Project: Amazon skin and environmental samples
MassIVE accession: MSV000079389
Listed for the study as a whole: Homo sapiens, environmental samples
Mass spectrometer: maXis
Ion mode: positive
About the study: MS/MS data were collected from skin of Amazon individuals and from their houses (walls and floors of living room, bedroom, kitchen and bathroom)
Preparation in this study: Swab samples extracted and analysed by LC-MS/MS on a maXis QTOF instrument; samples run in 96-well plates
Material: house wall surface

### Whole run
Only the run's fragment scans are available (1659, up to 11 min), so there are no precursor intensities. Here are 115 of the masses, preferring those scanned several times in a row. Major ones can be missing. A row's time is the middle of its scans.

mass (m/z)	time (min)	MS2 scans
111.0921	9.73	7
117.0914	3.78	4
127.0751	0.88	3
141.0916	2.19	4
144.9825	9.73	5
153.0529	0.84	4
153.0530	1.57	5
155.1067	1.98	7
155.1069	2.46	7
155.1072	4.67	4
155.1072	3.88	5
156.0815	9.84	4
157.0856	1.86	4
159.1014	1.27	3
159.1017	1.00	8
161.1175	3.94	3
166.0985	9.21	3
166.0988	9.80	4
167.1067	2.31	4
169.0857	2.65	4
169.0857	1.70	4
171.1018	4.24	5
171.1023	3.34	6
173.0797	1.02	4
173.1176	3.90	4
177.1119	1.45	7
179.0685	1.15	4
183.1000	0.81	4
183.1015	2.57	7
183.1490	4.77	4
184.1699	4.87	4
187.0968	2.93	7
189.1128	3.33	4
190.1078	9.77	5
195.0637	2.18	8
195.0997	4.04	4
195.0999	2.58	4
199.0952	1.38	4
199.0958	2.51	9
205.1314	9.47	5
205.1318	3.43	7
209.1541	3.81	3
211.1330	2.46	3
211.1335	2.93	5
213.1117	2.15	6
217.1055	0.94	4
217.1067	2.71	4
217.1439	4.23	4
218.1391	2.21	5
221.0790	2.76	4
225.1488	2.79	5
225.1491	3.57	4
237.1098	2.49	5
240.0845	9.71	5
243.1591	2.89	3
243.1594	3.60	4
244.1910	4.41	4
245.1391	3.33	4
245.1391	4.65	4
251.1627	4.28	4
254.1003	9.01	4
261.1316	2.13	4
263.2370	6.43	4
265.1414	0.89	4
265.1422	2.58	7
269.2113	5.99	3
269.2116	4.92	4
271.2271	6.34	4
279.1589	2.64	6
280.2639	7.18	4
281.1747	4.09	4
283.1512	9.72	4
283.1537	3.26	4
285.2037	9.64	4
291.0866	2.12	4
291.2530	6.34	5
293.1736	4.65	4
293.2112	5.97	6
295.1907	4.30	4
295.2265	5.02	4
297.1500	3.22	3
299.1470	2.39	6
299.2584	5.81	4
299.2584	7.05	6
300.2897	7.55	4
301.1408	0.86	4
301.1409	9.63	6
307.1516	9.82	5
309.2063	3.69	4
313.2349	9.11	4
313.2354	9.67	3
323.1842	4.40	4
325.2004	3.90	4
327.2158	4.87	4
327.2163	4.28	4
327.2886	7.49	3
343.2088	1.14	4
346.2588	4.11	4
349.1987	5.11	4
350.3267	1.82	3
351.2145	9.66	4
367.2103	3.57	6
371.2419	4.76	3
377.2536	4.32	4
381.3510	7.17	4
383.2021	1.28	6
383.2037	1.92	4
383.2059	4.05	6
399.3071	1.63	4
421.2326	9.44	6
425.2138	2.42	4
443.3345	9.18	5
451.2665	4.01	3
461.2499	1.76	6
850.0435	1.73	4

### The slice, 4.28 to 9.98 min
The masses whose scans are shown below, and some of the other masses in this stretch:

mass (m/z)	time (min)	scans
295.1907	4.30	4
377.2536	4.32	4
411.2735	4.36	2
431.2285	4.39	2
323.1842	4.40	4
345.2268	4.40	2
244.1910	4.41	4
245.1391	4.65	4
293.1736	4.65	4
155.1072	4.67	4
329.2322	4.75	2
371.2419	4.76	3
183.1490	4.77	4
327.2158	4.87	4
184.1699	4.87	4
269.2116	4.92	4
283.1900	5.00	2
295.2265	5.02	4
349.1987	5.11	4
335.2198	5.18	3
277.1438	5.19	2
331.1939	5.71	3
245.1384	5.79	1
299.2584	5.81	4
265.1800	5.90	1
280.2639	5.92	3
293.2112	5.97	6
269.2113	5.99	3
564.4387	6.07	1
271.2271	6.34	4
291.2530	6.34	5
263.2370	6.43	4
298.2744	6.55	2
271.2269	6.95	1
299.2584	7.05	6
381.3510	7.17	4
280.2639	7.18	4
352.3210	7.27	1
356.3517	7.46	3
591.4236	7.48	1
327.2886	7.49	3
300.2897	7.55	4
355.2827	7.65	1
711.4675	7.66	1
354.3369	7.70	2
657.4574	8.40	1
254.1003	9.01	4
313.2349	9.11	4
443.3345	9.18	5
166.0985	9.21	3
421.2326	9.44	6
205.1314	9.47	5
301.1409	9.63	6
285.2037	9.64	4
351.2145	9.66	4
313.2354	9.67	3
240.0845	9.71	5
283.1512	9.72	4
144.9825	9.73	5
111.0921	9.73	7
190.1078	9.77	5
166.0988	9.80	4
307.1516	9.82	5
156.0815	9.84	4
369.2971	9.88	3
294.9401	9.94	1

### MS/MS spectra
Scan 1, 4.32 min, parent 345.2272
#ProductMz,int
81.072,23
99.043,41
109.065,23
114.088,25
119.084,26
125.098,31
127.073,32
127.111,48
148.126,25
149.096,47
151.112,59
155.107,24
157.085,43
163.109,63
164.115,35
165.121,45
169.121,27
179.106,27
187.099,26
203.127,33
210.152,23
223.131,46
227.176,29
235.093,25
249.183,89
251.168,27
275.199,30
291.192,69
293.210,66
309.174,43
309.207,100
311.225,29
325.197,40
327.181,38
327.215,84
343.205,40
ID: Losses from the precursor: H2O to 327.215. Assigned ions: 309.207 C18H29O4+, 249.183 C16H25O2+. C18H33O6+; most likely C18H32O6 as [M+H]+. No structure assigned.

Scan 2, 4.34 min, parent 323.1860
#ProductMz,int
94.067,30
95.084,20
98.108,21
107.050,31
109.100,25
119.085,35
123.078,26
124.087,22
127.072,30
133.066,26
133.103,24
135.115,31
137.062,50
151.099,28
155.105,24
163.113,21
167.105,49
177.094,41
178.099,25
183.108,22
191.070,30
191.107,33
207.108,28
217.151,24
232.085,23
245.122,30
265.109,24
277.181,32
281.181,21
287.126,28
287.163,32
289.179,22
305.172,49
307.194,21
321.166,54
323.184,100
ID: Losses from the precursor: CH2O2 to 277.181. Assigned product ions: 191.107 C12H15O2+, 119.085 C9H11+. Best ion formula, uncertain: C18H27O5+. Some main peaks are unassigned, so the spectrum may be mixed.

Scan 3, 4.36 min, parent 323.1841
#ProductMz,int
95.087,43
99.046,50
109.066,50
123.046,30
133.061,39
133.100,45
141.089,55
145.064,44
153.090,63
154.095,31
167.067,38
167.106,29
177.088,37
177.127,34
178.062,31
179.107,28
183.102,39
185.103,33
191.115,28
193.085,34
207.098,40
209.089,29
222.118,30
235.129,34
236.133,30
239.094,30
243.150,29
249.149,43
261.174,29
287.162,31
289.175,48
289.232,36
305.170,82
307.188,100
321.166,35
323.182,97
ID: Losses from the precursor: 2 H2O to 287.162, C6H10O4 to 177.127.

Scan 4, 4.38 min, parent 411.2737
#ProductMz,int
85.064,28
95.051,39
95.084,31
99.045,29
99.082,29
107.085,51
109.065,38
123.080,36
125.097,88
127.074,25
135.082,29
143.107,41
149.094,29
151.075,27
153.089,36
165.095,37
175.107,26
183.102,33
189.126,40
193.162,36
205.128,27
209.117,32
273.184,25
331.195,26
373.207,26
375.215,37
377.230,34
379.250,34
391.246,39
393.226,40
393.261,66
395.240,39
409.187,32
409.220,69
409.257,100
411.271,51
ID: Losses from the precursor: H2O to 393.261. Best ion formula, uncertain: C23H39O6+.

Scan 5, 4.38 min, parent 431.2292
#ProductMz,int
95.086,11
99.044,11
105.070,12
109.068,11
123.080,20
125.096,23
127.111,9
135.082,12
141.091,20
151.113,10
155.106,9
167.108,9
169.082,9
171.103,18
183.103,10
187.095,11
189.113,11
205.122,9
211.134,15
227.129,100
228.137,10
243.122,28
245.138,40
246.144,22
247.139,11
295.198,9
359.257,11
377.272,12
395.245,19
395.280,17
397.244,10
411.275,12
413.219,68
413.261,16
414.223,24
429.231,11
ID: Losses from the precursor: H2O to 413.219. C21H35O9+; most likely C21H34O9 as [M+H]+. No structure assigned.

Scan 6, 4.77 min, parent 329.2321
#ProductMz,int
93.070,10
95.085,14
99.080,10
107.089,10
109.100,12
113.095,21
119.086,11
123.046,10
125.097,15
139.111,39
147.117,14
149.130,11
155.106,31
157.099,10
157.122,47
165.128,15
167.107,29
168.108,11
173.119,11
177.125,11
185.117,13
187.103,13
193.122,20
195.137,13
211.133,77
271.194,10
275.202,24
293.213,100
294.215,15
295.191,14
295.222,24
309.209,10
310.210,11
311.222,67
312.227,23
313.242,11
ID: C18H33O5+; most likely C18H32O5 as [M+H]+. No structure assigned.

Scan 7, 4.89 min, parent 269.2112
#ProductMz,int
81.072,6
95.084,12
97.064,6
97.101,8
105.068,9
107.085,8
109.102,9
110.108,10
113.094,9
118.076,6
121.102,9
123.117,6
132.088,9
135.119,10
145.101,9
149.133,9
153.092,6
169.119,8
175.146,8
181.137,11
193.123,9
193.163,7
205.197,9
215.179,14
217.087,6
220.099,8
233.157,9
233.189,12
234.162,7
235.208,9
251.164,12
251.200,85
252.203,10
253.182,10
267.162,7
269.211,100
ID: Composition C16H29O3+; not identified further.

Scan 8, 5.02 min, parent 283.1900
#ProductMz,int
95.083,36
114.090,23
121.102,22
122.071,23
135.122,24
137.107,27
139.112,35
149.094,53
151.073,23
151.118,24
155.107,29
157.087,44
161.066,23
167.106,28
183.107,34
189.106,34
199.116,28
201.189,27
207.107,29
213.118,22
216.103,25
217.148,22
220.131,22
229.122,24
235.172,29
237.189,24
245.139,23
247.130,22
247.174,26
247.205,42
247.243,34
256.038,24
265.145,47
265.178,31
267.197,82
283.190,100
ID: Peaks explained: 157.087 C8H13O3+, 155.107 C9H15O2+, 139.112 C9H15O+, 121.102 C9H13+. Best ion formula, uncertain: C16H27O4+. Some main peaks are unassigned, so the spectrum may be mixed.

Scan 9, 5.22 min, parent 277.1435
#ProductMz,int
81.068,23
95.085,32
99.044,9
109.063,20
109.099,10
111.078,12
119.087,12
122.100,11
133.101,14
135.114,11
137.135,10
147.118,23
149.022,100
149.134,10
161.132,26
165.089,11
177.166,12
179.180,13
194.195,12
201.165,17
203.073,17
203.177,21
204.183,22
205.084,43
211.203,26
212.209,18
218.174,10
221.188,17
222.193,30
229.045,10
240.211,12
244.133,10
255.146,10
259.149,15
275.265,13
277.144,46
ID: Best ion formula, uncertain: C16H21O4+.

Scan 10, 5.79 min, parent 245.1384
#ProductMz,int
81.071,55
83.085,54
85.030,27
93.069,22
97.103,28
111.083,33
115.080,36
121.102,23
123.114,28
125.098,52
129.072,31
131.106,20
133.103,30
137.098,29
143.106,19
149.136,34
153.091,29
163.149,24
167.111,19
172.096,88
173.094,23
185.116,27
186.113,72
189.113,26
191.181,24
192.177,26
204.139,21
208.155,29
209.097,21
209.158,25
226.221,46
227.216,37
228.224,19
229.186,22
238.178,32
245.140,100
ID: Losses from the precursor: C2H4O2 to 185.116, C6H10O5 to 83.085. By mass alone: 121.102 C9H13+, 83.085 C6H11+.

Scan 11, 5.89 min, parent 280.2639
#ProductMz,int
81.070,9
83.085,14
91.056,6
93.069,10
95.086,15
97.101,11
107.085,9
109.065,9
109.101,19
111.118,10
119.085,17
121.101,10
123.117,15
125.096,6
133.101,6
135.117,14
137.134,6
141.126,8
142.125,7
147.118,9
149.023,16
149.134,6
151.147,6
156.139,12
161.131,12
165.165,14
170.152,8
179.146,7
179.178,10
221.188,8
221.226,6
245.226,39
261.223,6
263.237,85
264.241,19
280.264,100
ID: Composition C18H34NO+; not identified further.

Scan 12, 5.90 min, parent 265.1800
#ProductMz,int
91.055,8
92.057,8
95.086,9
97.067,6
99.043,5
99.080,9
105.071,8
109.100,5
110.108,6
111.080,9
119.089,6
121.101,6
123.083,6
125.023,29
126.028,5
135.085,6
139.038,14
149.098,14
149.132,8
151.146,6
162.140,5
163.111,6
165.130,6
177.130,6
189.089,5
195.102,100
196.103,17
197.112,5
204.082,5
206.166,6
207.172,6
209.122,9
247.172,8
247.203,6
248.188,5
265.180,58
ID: Composition C16H25O3+; not identified further.

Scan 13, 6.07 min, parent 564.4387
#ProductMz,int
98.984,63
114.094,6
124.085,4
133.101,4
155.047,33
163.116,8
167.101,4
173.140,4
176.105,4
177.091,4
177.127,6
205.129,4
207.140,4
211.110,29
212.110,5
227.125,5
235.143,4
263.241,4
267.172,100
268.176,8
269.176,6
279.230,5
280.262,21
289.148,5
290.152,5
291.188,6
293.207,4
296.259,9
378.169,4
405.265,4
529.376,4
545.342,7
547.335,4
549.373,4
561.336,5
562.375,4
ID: Best ion formula, uncertain: C30H63NO6P+.

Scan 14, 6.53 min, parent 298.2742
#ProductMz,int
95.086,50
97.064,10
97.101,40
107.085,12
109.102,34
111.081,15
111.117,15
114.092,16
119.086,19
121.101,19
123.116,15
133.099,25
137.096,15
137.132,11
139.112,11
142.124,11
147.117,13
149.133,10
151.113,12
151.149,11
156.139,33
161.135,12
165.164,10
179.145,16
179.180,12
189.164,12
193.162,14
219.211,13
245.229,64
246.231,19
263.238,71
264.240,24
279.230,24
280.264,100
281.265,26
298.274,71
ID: Composition C18H36NO2+; not identified further.

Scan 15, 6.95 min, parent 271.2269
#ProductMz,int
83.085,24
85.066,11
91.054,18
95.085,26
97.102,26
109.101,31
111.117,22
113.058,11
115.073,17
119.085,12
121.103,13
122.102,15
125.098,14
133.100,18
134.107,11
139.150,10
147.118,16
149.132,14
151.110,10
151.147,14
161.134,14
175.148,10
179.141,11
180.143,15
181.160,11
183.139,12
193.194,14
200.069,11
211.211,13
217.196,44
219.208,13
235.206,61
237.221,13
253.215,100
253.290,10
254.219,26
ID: Best ion formula, uncertain: C16H31O3+.

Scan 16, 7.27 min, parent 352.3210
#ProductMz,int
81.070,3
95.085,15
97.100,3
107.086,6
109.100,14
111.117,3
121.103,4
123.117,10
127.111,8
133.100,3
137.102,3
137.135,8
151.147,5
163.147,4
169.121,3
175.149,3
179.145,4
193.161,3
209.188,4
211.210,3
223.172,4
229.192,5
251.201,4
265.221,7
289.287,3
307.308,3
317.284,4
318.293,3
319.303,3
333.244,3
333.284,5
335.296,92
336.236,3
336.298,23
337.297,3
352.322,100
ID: Peaks explained: 335.296 C22H39O2+, 123.117 C9H15+, 109.100 C8H13+, 95.085 C7H11+. Composition C22H42NO2+; not identified further.

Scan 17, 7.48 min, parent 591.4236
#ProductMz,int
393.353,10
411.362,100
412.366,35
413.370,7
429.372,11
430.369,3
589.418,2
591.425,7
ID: Peaks explained: 429.372 C29H49O2+, 411.362 C29H47O+. C35H59O7+; most likely C35H58O7 as [M+H]+. No structure assigned.
Structure candidates for C35H58O7 [M+H]+, most likely first: CCC(CCC(C)C1CCC2C3C(=O)C=C4CC(OC5OC(CO)C(O)C(O)C5O)CCC4(C)C3CCC12C)C(C)C, p=47%; none of these, p=53%

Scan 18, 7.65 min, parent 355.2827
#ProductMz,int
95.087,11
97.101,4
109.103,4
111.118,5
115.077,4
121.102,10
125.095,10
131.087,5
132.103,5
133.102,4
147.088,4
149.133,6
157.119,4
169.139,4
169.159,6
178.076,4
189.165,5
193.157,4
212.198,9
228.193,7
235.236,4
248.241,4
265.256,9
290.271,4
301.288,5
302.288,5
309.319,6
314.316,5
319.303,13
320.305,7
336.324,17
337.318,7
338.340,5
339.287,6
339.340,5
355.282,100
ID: By mass alone: 149.133 C11H17+, 132.103 C6H14NO2+, 121.102 C9H13+, 111.118 C8H15+, 95.087 C7H11+.

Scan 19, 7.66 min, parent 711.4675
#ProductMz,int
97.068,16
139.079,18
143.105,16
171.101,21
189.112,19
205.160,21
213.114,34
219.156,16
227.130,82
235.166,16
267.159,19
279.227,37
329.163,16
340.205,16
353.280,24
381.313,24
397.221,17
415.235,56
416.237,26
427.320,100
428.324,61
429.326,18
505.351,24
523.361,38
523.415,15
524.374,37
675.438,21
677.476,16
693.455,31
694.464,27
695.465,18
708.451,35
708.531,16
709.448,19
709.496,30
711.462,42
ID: Losses from the precursor: H2O to 693.455, H2S to 677.476.

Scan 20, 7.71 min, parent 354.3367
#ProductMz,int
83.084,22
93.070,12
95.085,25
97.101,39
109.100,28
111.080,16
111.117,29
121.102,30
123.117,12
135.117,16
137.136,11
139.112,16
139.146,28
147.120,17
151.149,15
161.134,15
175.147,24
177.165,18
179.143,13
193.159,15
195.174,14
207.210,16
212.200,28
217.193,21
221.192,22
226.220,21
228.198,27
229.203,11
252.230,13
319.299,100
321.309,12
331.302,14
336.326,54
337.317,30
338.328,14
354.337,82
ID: Best ion formula, uncertain: C22H44NO2+.

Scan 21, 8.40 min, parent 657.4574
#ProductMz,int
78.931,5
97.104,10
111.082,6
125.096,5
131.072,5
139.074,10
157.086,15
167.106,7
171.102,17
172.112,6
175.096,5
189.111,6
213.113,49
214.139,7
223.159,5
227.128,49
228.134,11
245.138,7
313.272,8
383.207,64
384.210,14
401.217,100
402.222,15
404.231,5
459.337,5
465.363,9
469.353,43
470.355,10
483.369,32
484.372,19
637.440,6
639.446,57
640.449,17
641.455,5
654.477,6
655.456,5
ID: Losses from the precursor: H2O to 639.446. Fragment formulas: 639.446 C36H63O9+, 469.353 C27H49O6+, 401.217 C20H33O8+, 383.207 C20H31O7+, 227.128 C12H19O4+, 213.113 C11H17O4+. Best ion formula, uncertain: C36H65O10+.

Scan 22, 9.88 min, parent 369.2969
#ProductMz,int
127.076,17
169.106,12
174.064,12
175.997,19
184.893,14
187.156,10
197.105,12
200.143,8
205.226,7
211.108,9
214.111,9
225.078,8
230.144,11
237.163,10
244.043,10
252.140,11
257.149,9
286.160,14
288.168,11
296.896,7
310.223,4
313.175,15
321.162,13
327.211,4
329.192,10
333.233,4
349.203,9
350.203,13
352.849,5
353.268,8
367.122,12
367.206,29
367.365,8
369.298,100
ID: Losses from the precursor: C3H9N to 310.223. By mass alone: 127.076 C7H11O2+.

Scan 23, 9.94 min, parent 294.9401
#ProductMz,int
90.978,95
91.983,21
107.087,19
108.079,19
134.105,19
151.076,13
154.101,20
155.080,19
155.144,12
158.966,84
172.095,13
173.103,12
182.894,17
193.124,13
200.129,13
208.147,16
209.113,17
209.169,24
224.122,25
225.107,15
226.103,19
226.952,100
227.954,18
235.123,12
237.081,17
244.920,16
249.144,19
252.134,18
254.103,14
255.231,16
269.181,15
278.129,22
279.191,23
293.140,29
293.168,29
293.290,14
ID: Unassigned.

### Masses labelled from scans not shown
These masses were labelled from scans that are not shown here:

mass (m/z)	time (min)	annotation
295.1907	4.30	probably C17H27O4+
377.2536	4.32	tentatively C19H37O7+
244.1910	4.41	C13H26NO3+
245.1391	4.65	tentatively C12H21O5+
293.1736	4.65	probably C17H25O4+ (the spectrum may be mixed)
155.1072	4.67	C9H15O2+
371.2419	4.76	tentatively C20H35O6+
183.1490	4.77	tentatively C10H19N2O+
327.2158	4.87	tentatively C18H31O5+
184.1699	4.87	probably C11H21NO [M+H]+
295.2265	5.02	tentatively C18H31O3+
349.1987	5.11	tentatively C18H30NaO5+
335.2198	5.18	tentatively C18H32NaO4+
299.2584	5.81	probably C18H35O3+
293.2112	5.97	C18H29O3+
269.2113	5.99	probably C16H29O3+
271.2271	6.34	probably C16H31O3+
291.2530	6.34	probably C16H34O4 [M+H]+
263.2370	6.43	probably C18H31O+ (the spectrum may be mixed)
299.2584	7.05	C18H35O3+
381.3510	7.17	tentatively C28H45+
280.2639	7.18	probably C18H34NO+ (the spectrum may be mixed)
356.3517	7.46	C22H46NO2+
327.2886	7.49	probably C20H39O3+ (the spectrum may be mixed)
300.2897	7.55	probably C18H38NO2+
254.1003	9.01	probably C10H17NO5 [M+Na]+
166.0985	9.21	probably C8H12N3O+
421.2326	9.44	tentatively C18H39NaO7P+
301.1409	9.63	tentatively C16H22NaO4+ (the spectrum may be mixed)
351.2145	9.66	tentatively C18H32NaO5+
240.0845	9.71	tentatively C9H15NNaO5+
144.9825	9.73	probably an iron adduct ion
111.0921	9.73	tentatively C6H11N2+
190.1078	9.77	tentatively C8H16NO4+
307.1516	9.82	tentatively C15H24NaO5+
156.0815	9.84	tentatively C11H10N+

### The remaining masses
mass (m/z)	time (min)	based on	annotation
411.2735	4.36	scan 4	tentatively C23H39O6+
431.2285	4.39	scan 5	probably C21H34O9 [M+H]+
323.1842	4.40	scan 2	tentatively C18H27O5+ (the spectrum may be mixed)
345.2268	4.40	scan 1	probably C18H32O6 [M+H]+
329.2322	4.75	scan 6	probably C18H32O5 [M+H]+
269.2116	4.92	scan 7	C16H29O3+
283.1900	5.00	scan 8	tentatively C16H27O4+ (the spectrum may be mixed)
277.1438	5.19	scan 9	tentatively C16H21O4+
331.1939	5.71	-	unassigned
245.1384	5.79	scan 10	unassigned
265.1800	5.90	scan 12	C16H25O3+
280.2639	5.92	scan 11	C18H34NO+
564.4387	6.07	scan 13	tentatively C30H63NO6P+
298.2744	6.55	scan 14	C18H36NO2+
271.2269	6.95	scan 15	tentatively C16H31O3+
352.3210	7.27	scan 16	C22H42NO2+
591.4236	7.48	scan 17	probably C35H58O7 [M+H]+
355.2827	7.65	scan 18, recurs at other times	unassigned (perhaps background, or a peak's tail)
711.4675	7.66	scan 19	unassigned
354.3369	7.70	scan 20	tentatively C22H44NO2+
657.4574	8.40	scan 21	tentatively C36H65O10+
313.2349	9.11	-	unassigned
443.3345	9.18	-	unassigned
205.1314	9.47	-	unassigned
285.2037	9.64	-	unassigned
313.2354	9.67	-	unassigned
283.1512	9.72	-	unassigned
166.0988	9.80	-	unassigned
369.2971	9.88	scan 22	unassigned
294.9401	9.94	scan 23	unassigned